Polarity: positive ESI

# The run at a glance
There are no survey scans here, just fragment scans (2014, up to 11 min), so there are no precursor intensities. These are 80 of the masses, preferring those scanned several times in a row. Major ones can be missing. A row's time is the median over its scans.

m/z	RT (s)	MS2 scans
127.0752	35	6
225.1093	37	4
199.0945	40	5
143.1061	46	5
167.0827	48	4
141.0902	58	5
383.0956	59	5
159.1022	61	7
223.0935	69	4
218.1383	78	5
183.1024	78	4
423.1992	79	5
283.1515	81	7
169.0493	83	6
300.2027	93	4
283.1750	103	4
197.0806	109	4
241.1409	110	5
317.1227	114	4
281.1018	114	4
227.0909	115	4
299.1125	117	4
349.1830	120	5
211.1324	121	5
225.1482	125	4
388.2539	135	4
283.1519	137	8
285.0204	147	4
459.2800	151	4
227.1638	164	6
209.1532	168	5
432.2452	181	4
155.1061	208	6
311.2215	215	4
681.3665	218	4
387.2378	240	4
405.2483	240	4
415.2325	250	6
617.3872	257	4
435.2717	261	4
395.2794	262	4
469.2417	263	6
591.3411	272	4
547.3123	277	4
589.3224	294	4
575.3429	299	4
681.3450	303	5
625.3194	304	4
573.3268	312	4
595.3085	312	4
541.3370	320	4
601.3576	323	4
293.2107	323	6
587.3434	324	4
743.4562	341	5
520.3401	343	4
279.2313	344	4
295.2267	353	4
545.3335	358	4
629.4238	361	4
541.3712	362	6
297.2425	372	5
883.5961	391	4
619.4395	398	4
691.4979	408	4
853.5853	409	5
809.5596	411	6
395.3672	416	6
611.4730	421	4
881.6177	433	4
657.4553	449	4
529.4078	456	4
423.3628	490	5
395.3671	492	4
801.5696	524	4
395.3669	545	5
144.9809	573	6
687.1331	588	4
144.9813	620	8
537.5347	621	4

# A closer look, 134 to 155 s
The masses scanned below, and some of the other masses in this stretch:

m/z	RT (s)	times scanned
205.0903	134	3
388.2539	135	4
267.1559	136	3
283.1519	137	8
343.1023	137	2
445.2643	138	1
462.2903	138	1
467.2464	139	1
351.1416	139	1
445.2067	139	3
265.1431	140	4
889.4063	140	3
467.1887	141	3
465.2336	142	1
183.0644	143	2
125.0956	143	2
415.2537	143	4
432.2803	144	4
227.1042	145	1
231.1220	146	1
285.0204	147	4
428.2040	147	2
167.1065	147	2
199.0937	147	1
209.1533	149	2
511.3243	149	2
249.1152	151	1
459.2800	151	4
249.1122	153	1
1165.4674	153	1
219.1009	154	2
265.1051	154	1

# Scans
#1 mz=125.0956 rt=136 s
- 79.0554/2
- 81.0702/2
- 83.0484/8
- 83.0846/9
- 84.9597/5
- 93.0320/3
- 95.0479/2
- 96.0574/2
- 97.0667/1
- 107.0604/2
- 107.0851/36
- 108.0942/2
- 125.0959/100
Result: Assigned product ions: 107.0851 C8H11+, 83.0846 C6H11+, 83.0484 C5H7O+, 81.0702 C6H9+. The ion is C8H13O+.

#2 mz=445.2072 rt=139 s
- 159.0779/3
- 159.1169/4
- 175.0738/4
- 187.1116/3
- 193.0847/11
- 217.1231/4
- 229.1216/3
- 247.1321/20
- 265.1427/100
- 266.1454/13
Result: Losses: C6H12O6 (a hexose) to 265.1427. Level 2: C21H32O10 | [M+H]+ | C12(C)CC(OC3OC(CO)C(O)C(O)C3O)CC(C)(CO1)C2(O)C=CC(C)=CC(=O)O Isomers are not excluded.

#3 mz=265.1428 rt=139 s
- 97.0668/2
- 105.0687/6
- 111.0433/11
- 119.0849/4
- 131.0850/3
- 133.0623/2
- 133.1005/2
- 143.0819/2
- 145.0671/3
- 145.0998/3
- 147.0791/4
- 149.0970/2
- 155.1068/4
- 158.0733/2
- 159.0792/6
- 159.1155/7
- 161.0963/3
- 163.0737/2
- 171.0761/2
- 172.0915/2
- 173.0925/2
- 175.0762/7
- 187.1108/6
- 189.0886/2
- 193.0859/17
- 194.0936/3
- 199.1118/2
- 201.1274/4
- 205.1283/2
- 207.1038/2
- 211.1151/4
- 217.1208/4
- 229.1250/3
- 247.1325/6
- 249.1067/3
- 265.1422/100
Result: Assigned product ions: 247.1325 C15H19O3+, 193.0859 C11H13O3+, 187.1108 C13H15O+, 159.1155 C12H15+, 111.0433 C6H7O2+, 105.0687 C8H9+. The ion is C15H21O4+.

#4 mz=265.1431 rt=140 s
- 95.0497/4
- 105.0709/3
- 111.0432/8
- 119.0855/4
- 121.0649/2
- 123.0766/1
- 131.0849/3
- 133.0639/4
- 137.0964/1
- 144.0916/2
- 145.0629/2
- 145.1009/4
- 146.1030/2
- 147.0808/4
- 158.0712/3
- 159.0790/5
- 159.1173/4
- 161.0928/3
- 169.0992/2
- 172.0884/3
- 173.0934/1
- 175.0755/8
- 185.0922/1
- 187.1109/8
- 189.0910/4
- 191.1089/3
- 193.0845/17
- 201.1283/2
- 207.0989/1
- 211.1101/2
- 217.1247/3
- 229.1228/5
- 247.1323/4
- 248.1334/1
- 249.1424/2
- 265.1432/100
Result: Assigned ions: 193.0845 C11H13O3+, 187.1109 C13H15O+, 175.0755 C11H11O2+, 159.0790 C11H11O+, 119.0855 C9H11+, 111.0432 C6H7O2+. The ion is C15H21O4+.

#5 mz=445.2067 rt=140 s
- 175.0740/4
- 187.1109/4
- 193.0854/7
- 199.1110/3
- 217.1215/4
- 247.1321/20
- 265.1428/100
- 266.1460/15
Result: Fragment formulas: 265.1428 C15H21O4+, 247.1321 C15H19O3+, 217.1215 C14H17O2+, 199.1110 C14H15O+, 193.0854 C11H13O3+, 187.1109 C13H15O+. [M+H]+ of C21H32O10; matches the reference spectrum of CC(C=CC1(O)C2(C)COC1(C)CC(OC1OC(CO)C(O)C(O)C1O)C2)=CC(=O)O. No standard was run, so an isomer is possible. (Prenol lipids)

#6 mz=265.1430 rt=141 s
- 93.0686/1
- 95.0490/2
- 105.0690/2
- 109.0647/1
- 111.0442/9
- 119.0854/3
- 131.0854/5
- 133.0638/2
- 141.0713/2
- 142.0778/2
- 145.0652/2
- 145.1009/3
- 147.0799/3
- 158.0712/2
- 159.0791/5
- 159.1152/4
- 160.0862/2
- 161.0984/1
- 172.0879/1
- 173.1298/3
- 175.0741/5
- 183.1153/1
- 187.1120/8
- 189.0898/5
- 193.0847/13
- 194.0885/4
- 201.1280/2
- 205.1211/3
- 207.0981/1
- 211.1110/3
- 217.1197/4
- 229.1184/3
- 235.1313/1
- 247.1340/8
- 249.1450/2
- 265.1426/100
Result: The ion is C15H21O4+.

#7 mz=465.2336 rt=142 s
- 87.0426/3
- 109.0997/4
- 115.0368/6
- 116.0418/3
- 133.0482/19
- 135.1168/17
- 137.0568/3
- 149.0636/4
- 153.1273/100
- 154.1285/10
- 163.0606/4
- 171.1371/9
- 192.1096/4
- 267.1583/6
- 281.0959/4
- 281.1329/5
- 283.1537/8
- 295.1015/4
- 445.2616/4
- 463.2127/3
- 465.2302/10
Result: The ion is C21H37O11+.

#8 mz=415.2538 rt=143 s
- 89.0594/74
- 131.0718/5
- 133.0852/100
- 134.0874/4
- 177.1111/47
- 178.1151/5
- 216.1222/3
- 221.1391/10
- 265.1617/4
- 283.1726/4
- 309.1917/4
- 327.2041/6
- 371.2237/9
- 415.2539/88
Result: Peaks explained: 177.1111 C8H17O4+, 133.0852 C6H13O3+, 89.0594 C4H9O2+. Putatively Nonaethylene glycol (C18H38O10, [M+H]+): OCCOCCOCCOCCOCCOCCOCCOCCOCCO. Class: Organic oxygen compounds > Organooxygen compounds.

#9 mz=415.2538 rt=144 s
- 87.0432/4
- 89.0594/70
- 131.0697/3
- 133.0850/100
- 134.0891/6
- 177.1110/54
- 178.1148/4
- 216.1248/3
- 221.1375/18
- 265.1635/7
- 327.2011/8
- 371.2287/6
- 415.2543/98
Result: Fragment formulas: 177.1110 C8H17O4+, 133.0850 C6H13O3+, 89.0594 C4H9O2+. Neutral formula C18H38O10 ([M+H]+); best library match Nonaethylene glycol, SMILES C(COCCO)OCCOCCOCCOCCOCCOCCOCCO. Compound class: Organooxygen compounds.

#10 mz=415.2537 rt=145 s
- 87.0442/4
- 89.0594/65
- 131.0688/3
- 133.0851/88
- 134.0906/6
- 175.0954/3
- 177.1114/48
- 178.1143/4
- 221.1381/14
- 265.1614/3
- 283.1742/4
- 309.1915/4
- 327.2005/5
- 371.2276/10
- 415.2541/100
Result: Fragments: 133.0851 C6H13O3+, 89.0594 C4H9O2+. C18H38O10, seen as [M+H]+. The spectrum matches Nonaethylene glycol, C(COCCOCCOCCOCCOCCO)OCCOCCOCCO (MSI level 2).

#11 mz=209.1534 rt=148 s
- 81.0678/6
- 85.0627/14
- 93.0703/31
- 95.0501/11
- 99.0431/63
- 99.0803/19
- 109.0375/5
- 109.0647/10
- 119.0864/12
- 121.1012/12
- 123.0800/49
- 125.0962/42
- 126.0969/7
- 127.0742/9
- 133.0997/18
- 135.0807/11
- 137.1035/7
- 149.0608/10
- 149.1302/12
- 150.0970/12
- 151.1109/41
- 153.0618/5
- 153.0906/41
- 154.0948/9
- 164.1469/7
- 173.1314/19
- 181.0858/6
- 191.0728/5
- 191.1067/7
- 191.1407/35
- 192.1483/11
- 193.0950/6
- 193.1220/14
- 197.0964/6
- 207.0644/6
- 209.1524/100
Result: Peaks explained: 123.0800 C8H11O+, 99.0431 C5H7O2+. The ion is C13H21O2+.
Ranked candidates for C13H20O2 [M+H]+:
  CC(=O)C=CC12OC1(C)CCCC2(C)C: 0.25
  CC(C)=CC1=C(C)C(=O)C(O)CC1(C)C: 0.07
  Nectriatone C, CC(=O)C=CC1(C)C(C)CCC(=O)C1C: 0.05
  none of these: 0.63

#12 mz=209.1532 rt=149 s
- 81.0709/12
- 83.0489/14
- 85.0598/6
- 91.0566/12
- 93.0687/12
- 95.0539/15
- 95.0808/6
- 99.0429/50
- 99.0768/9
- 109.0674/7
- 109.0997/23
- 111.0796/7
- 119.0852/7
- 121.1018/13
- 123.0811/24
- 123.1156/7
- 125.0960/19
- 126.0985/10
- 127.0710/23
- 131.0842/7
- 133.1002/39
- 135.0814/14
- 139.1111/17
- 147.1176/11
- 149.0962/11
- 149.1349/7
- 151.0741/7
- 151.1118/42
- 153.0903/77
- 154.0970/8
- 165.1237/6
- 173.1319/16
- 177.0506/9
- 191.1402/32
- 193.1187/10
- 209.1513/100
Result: Assigned ions: 153.0903 C9H13O2+, 151.1118 C10H15O+, 133.1002 C10H13+, 99.0429 C5H7O2+. The ion is C13H21O2+.
Ranked candidates for C13H20O2 [M+H]+:
  CC(=O)C=CC12OC1(C)CCCC2(C)C: 0.25
  hydroxy-beta-ionone, CC(=O)C=CC1=C(C)CC(O)CC1(C)C: 0.04
  Nectriatone C, CC(=O)C=CC1(C)C(C)CCC(=O)C1C: 0.03
  none of these: 0.68

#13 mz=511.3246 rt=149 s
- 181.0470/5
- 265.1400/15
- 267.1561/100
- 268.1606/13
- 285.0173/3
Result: Fragments: 267.1561 C13H24NaO4+, 265.1400 C13H22NaO4+, 181.0470 C7H10NaO4+. The ion is C26H48NaO8+.

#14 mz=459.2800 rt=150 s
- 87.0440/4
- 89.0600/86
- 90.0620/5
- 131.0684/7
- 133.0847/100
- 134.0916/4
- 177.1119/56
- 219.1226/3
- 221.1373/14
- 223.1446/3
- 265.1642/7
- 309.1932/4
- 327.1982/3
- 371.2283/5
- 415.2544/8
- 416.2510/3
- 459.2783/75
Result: Assigned ions: 177.1119 C8H17O4+, 133.0847 C6H13O3+, 89.0600 C4H9O2+. Level 2: decaethylene glycol | C20H42O11 | [M+H]+ | OCCOCCOCCOCCOCCOCCOCCOCCOCCOCCO

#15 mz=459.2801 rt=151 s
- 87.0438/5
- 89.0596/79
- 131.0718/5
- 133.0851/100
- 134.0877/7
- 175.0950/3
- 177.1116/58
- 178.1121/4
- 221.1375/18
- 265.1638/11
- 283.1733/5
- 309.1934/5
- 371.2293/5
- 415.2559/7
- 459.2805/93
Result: Peaks explained: 133.0851 C6H13O3+, 89.0596 C4H9O2+. [M+H]+ of decaethylene glycol (C20H42O11); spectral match. OCCOCCOCCOCCOCCOCCOCCOCCOCCOCCO. (Organooxygen compounds)

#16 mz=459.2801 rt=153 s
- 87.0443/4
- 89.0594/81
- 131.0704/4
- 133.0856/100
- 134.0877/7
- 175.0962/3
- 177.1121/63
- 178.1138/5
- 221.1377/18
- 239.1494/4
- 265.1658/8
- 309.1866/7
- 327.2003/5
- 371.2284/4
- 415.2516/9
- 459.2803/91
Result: Peaks explained: 221.1377 C10H21O5+, 177.1121 C8H17O4+, 133.0856 C6H13O3+, 89.0594 C4H9O2+. Level 2: decaethylene glycol | C20H42O11 | [M+H]+ | OCCOCCOCCOCCOCCOCCOCCOCCOCCOCCO. (Organooxygen compounds)

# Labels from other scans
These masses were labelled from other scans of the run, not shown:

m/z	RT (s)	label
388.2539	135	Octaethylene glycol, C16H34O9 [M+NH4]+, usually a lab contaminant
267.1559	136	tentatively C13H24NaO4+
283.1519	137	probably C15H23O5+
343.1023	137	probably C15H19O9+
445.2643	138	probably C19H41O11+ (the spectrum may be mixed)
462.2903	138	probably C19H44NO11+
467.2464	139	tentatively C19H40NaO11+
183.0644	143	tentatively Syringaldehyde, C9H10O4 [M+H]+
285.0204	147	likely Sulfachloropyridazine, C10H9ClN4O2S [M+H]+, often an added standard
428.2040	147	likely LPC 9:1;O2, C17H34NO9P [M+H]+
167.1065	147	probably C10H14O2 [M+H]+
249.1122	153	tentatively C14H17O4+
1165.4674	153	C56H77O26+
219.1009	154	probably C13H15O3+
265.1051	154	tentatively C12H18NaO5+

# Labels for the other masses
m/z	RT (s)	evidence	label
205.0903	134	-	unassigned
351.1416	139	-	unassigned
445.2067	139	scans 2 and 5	putatively CC(C=CC1(O)C2(C)COC1(C)CC(OC1OC(CO)C(O)C(O)C1O)C2)=CC(=O)O or an isomer, C21H32O10 [M+H]+
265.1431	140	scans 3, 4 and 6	C15H21O4+
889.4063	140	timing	probably [2M+H]+ of the molecule that gives 445.2067 (C21H32O10)
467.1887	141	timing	probably [M+Na]+ of the molecule that gives 445.2067 (C21H32O10)
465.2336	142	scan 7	C21H37O11+
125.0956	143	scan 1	C8H13O+
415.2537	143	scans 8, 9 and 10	putatively Nonaethylene glycol, C18H38O10 [M+H]+, usually a lab contaminant
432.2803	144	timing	probably [M+NH4]+ of the molecule that gives 415.2537 (putatively Nonaethylene glycol), usually a lab contaminant
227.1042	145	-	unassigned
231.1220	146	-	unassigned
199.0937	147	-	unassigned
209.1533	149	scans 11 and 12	C13H21O2+
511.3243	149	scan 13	C26H48NaO8+
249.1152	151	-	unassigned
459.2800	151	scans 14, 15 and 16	putatively decaethylene glycol, C20H42O11 [M+H]+, usually a lab contaminant

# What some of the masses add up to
- At 139 s, 3 masses probably come from one molecule, putatively CC(C=CC1(O)C2(C)COC1(C)CC(OC1OC(CO)C(O)C(O)C1O)C2)=CC(=O)O or an isomer (C21H32O10): 445.2067 [M+H]+, 467.1887 [M+Na]+ and 889.4063 [2M+H]+.
- At 143 s, 2 masses probably come from one molecule, putatively Nonaethylene glycol (C18H38O10), usually a lab contaminant: 415.2537 [M+H]+ and 432.2803 [M+NH4]+.